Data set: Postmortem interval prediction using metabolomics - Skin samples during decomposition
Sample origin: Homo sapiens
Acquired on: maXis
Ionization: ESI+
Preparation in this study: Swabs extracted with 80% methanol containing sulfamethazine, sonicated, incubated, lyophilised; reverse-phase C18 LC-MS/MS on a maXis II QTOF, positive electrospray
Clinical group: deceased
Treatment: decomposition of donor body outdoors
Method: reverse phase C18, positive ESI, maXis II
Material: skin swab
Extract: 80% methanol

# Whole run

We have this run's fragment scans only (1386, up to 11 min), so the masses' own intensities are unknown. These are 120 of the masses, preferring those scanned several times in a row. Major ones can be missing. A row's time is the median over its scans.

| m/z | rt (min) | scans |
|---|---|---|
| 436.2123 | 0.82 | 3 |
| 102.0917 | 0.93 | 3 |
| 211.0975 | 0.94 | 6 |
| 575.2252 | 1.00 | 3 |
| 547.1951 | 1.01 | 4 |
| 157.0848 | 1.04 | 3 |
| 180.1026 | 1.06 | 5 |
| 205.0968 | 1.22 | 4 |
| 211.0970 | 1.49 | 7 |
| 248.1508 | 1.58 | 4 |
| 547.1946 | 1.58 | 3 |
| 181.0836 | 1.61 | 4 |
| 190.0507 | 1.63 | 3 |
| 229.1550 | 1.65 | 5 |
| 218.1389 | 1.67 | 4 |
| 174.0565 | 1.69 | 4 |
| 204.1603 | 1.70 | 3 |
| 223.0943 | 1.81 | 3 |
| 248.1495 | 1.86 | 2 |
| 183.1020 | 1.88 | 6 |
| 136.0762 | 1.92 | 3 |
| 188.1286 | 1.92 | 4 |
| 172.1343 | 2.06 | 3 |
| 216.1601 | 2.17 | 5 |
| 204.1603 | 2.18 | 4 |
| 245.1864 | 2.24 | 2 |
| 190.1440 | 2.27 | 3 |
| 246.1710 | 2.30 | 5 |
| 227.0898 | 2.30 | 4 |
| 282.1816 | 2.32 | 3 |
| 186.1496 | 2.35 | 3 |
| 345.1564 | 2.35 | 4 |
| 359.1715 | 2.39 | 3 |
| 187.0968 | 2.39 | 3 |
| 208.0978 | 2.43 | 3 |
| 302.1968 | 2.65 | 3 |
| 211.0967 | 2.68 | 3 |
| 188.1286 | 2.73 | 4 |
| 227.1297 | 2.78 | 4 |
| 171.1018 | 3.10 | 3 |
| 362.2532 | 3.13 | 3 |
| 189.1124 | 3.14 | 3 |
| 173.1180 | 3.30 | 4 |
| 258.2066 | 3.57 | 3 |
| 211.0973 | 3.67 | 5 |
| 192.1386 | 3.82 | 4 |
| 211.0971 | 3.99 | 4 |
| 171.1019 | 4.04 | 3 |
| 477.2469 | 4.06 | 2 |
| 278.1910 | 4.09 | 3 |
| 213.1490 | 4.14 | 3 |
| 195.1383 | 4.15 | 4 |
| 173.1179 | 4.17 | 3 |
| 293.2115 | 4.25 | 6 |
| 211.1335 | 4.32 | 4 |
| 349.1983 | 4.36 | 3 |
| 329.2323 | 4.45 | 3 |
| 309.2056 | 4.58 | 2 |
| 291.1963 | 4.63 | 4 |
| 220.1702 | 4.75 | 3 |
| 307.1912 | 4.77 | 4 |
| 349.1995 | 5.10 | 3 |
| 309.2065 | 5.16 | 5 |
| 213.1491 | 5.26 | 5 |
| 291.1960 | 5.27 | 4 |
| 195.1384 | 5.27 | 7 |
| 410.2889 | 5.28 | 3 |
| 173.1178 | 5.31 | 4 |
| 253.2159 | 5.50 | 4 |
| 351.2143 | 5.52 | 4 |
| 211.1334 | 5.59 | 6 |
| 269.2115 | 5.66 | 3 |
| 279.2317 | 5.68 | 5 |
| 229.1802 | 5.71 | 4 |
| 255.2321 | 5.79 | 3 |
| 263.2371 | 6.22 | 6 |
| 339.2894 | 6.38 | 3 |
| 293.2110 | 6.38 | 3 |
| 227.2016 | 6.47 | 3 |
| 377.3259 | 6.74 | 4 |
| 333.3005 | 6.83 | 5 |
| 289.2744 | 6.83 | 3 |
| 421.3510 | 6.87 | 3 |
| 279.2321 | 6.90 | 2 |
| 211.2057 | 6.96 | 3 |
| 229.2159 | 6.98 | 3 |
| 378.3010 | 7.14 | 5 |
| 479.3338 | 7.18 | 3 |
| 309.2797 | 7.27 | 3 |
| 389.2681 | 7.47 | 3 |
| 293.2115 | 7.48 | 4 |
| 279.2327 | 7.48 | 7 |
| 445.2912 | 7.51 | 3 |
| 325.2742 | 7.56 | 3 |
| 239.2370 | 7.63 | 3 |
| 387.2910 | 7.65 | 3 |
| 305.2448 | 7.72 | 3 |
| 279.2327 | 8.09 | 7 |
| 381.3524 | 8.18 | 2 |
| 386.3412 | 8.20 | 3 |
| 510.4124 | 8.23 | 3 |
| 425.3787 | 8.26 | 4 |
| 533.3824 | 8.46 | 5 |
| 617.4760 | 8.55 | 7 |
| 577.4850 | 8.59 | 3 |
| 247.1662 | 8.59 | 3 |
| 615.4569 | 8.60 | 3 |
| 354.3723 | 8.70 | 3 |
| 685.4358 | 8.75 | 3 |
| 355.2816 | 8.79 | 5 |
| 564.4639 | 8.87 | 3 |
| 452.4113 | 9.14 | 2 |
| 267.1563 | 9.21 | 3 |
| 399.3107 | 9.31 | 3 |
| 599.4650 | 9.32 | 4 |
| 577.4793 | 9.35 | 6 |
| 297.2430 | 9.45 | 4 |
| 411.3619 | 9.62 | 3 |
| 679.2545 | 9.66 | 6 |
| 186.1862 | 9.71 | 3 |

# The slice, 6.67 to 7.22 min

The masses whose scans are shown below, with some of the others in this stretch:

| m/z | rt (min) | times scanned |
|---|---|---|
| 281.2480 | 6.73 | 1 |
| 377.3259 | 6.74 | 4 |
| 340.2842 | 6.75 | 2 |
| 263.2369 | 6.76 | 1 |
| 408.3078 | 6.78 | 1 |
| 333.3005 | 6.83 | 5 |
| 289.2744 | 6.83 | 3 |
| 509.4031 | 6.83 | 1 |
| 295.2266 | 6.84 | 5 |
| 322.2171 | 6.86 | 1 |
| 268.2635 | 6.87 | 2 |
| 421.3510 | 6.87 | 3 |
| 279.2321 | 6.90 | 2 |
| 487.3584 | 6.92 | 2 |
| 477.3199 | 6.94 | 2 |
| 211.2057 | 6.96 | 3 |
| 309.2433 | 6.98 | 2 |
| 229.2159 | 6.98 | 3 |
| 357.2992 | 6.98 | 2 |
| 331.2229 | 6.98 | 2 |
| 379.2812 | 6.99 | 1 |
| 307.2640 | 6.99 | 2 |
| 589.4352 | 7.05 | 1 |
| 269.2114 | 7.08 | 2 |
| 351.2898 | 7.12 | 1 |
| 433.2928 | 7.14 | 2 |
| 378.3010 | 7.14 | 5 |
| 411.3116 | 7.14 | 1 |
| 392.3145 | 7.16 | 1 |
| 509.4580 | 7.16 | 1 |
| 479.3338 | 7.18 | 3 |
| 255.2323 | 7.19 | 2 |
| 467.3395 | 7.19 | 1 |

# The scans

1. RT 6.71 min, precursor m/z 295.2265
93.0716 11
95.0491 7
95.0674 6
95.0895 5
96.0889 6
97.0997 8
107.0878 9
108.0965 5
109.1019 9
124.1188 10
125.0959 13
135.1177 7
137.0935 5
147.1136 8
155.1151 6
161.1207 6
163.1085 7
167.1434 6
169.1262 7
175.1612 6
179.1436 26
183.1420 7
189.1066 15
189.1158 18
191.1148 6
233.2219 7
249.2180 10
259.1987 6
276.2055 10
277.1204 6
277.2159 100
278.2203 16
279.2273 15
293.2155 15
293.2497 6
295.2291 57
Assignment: Composition C18H31O3+; not identified further. Confidence 0.99. Likely class: Fatty Acyls.
Annotated peaks:
- 93.0716: C7H9+
- 95.0491: C6H7O+
- 97.0997: C7H13+
- 109.1019: C8H13+
- 125.0959: C8H13O+
- 135.1177: C10H15+
- 167.1434: C11H19O+
- 179.1436: C12H19O+
- 277.2159: C18H29O2+
- 295.2291: C18H31O3+ (precursor)

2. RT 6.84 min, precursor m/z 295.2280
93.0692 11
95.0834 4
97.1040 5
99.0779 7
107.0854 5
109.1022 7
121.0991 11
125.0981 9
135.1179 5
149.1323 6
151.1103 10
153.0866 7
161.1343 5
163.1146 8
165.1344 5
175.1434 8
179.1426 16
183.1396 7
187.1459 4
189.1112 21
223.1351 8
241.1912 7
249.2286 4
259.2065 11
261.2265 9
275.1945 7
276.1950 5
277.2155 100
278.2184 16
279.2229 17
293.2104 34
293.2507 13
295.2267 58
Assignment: Composition C18H31O3+; not identified further. Confidence 0.97. Likely class: Fatty Acyls.
Annotated peaks:
- 93.0692: C7H9+
- 107.0854: C8H11+
- 109.1022: C8H13+
- 135.1179: C10H15+
- 149.1323: C11H17+
- 151.1103: C10H15O+
- 161.1343: C12H17+
- 179.1426: C12H19O+
- 183.1396: C11H19O2+
- 223.1351: C13H19O3+
- 259.2065: C18H27O+
- 277.2155: C18H29O2+
- 295.2267: C18H31O3+ (precursor)

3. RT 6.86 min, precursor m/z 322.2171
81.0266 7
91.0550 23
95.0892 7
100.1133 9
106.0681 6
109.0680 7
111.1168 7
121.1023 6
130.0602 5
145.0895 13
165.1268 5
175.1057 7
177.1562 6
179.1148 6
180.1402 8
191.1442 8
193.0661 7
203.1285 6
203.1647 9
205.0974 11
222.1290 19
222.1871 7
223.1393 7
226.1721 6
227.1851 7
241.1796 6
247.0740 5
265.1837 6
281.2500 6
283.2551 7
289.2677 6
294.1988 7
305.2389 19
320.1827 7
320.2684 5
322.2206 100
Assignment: Small ions: 121.1023 C9H13+, 111.1168 C8H15+, 100.1133 C6H14N+.

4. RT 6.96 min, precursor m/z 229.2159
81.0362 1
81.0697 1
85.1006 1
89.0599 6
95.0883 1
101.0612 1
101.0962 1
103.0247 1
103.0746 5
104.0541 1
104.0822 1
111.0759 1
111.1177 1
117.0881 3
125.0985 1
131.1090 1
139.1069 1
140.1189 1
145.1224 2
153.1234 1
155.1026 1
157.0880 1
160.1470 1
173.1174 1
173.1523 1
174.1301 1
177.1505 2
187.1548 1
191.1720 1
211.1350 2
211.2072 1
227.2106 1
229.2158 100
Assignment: Likely formula C14H28O2 ([M+H]+, ion C14H29O2+). Confidence 0.99.
Annotated peaks:
- 81.0697: C6H9+
- 85.1006: C6H13+
- 101.0612: C5H9O2+
- 101.0962: C6H13O+
- 103.0746: C5H11O2+
- 111.1177: C8H15+
- 145.1224: C8H17O2+
- 173.1523: C10H21O2+
- 211.2072: C14H27O+
- 229.2158: C14H29O2+ (precursor)
Candidates for C14H28O2 [M+H]+, with the chance of each:
- Ethyl dodecanoate, CCCCCCCCCCCC(=O)OCC 0.31
- Dodecyl acetate, CCCCCCCCCCCCOC(C)=O 0.12
- Methyl tridecanoate, CCCCCCCCCCCCC(=O)OC 0.06
- other 0.51

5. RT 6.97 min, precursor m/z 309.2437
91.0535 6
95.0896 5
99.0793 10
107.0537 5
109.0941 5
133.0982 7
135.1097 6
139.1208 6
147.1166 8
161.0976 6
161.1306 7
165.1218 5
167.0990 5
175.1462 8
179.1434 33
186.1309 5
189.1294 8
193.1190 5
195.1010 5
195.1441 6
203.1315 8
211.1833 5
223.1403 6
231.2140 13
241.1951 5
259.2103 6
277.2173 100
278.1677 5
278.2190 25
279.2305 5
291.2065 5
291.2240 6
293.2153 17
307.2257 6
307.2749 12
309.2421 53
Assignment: Tentative composition C19H33O3+. Confidence 0.52.
Annotated peaks:
- 91.0535: C7H7+
- 99.0793: C6H11O+
- 147.1166: C11H15+
- 161.0976: C11H13O+
- 179.1434: C12H19O+
- 195.1010: C11H15O3+
- 241.1951: C18H25+
- 277.2173: C18H29O2+
- 279.2305: C18H31O2+
- 309.2421: C19H33O3+ (precursor)

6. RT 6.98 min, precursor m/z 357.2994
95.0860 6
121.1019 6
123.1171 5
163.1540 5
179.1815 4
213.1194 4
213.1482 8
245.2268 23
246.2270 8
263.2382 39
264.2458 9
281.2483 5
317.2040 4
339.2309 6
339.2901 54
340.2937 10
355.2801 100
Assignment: Composition C21H41O4+; not identified further. Confidence 1.00. Likely class: Fatty Acyls.
Annotated peaks:
- 95.0860: C7H11+
- 121.1019: C9H13+
- 123.1171: C9H15+
- 179.1815: C13H23+
- 213.1482: C12H21O3+
- 245.2268: C18H29+
- 263.2382: C18H31O+
- 281.2483: C18H33O2+
- 339.2901: C21H39O3+

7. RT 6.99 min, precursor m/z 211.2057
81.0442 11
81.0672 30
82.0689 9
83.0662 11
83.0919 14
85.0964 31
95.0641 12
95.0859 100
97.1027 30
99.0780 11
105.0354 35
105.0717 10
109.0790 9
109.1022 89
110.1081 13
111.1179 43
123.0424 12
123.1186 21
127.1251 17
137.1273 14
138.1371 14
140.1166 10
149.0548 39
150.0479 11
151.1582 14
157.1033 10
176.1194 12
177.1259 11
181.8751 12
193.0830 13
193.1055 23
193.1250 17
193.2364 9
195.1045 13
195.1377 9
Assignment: Tentative composition C14H27O+. Much of the strong signal is not assigned to this ion.

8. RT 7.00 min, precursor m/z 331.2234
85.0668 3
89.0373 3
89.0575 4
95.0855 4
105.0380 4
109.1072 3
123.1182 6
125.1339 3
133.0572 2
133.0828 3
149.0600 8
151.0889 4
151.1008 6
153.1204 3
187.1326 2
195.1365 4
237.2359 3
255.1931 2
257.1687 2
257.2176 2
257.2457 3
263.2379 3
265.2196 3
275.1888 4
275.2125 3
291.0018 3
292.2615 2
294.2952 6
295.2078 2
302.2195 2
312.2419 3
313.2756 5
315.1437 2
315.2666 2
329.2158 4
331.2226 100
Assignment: Tentative composition C19H32NaO3+. This ion alone may not settle the call.

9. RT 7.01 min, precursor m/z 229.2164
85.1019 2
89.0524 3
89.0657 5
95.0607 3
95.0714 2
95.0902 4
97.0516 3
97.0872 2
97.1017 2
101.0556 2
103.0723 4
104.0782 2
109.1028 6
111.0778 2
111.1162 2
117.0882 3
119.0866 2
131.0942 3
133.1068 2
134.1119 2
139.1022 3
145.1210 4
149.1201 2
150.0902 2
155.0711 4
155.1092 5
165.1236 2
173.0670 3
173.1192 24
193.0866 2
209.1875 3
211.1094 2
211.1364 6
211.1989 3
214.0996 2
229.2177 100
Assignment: Composition C14H29O2+; not identified further. This scan alone may not settle the call.

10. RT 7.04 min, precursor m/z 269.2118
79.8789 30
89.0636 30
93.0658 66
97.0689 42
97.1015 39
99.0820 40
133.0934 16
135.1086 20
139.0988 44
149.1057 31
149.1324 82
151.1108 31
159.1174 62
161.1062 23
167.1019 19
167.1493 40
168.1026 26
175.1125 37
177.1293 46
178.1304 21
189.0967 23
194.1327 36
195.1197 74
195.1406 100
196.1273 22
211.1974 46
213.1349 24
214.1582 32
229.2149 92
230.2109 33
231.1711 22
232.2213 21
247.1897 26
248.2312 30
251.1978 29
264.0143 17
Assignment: Small ions: 99.0820 C6H11O+, 97.1015 C7H13+.

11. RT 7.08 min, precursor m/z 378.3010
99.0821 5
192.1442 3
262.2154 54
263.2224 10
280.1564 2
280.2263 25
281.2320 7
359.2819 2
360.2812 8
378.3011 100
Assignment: Tentative composition C23H40NO3+. This scan alone may not settle the call. Confidence 0.75.
Annotated peaks:
- 99.0821: C6H11O+
- 262.2154: C17H28NO+
- 280.2263: C17H30NO2+
- 378.3011: C23H40NO3+ (precursor)

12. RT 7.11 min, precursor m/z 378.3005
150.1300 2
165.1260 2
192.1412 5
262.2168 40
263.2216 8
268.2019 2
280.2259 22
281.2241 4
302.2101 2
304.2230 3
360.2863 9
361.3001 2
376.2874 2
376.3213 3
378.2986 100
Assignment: Tentative composition C23H40NO3+. Confidence 0.56.
Annotated peaks:
- 165.1260: C11H17O+
- 262.2168: C17H28NO+
- 280.2259: C17H30NO2+
- 281.2241: C21H29+
- 360.2863: C23H38NO2+
- 378.2986: C23H40NO3+ (precursor)

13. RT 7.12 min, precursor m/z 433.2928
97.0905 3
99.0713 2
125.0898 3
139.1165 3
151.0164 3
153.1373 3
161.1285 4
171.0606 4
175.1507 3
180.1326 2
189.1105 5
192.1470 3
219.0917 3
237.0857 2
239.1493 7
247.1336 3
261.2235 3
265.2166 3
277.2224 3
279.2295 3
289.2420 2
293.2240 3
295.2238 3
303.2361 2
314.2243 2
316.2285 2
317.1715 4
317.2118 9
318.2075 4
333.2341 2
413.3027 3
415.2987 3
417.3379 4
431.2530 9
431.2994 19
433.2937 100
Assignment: Tentative composition C24H42NaO5+. This ion alone may not settle the call.

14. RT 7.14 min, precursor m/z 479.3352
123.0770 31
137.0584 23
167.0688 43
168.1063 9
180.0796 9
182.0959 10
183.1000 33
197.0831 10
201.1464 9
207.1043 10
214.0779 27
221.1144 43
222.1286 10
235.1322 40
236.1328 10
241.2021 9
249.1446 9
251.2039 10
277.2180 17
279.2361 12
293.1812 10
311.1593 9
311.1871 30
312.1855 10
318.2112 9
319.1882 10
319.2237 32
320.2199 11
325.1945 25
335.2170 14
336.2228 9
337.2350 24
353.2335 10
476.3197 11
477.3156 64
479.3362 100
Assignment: Likely formula C26H48O6 ([M+Na]+, ion C26H48NaO6+). This scan alone may not settle the call. Confidence 0.76.
Annotated peaks:
- 123.0770: C6H12NaO+
- 197.0831: C10H13O4+
- 201.1464: C11H21O3+
- 221.1144: C11H18NaO3+
- 249.1446: C13H22NaO3+
- 277.2180: C18H29O2+
- 311.1871: C17H27O5+
- 319.1882: C17H28NaO4+
- 319.2237: C18H32NaO3+
- 335.2170: C18H32NaO4+
- 479.3362: C26H48NaO6+ (precursor)

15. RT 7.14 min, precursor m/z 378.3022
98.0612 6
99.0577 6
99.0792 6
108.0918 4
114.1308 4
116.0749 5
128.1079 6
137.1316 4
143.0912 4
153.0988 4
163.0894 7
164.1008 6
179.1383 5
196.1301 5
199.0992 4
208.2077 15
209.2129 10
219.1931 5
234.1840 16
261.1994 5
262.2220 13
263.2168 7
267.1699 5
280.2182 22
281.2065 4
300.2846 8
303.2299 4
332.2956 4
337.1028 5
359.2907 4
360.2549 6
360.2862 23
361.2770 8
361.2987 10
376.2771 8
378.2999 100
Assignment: Tentative composition C23H40NO3+. This scan alone may not settle the call. Confidence 0.78.
Annotated peaks:
- 98.0612: C5H8NO+
- 99.0792: C6H11O+
- 128.1079: C7H14NO+
- 137.1316: C10H17+
- 208.2077: C14H26N+
- 234.1840: C15H24NO+
- 303.2299: C20H31O2+
- 332.2956: C22H38NO+
- 360.2862: C23H38NO2+
- 361.2770: C23H37O3+
- 378.2999: C23H40NO3+ (precursor)

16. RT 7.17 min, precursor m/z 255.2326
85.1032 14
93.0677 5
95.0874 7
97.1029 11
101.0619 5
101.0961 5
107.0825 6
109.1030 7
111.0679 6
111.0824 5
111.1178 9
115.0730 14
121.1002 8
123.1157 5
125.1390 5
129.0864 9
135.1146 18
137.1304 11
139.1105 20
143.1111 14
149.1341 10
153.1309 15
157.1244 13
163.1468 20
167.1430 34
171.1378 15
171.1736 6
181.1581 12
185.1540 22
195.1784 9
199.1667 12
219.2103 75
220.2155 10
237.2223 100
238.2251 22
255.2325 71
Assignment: Composition C16H31O2+; not identified further. This scan alone may not settle the call. Confidence 0.98.
Annotated peaks:
- 97.1029: C7H13+
- 101.0961: C6H13O+
- 109.1030: C8H13+
- 111.1178: C8H15+
- 121.1002: C9H13+
- 123.1157: C9H15+
- 139.1105: C9H15O+
- 167.1430: C11H19O+
- 171.1378: C10H19O2+
- 171.1736: C11H23O+
- 181.1581: C12H21O+
- 185.1540: C11H21O2+
- 219.2103: C16H27+
- 237.2223: C16H29O+
- 255.2325: C16H31O2+ (precursor)
Candidates for C16H30O2 [M+H]+, with the chance of each:
- 5-hexadecanolide, CCCCCCCCCCCC1CCCC(=O)O1 0.13
- 5-Dodecyldihydro-2(3H)-furanone, CCCCCCCCCCCCC1CCC(=O)O1 0.03
- other 0.84

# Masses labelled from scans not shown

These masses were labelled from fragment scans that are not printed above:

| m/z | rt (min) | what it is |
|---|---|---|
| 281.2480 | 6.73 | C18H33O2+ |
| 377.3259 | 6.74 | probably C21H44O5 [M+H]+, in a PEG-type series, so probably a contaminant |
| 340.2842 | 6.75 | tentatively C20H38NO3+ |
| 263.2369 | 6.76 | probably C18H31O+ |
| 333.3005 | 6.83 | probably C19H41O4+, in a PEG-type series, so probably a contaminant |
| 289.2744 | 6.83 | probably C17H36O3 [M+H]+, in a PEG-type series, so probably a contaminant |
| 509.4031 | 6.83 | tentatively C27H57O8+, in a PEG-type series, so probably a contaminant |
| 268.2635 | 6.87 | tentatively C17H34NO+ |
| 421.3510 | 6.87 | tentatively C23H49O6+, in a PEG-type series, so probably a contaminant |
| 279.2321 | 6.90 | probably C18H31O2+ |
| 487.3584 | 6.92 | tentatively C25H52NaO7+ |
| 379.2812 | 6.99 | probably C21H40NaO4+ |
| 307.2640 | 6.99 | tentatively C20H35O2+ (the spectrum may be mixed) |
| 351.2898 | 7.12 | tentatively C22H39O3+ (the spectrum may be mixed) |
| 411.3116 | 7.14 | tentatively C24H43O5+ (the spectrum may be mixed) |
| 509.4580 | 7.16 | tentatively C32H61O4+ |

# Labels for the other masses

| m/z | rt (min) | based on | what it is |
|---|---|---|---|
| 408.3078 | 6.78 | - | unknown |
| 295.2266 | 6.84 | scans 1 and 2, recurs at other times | C18H31O3+ (perhaps background, or a peak's tail) |
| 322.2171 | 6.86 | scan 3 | unknown |
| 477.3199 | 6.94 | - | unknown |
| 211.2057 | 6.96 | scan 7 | tentatively C14H27O+ (the spectrum may be mixed) |
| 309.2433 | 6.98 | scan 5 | tentatively C19H33O3+ |
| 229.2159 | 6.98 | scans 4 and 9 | probably C14H28O2 [M+H]+ |
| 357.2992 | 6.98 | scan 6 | C21H41O4+ |
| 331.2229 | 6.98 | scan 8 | tentatively C19H32NaO3+ |
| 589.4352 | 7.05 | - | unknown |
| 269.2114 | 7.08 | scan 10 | unknown |
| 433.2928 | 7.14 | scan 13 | tentatively C24H42NaO5+ |
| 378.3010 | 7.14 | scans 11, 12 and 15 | tentatively C23H40NO3+ |
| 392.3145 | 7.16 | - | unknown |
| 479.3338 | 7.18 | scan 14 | probably C26H48O6 [M+Na]+ |
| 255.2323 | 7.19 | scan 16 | probably C16H31O2+ |
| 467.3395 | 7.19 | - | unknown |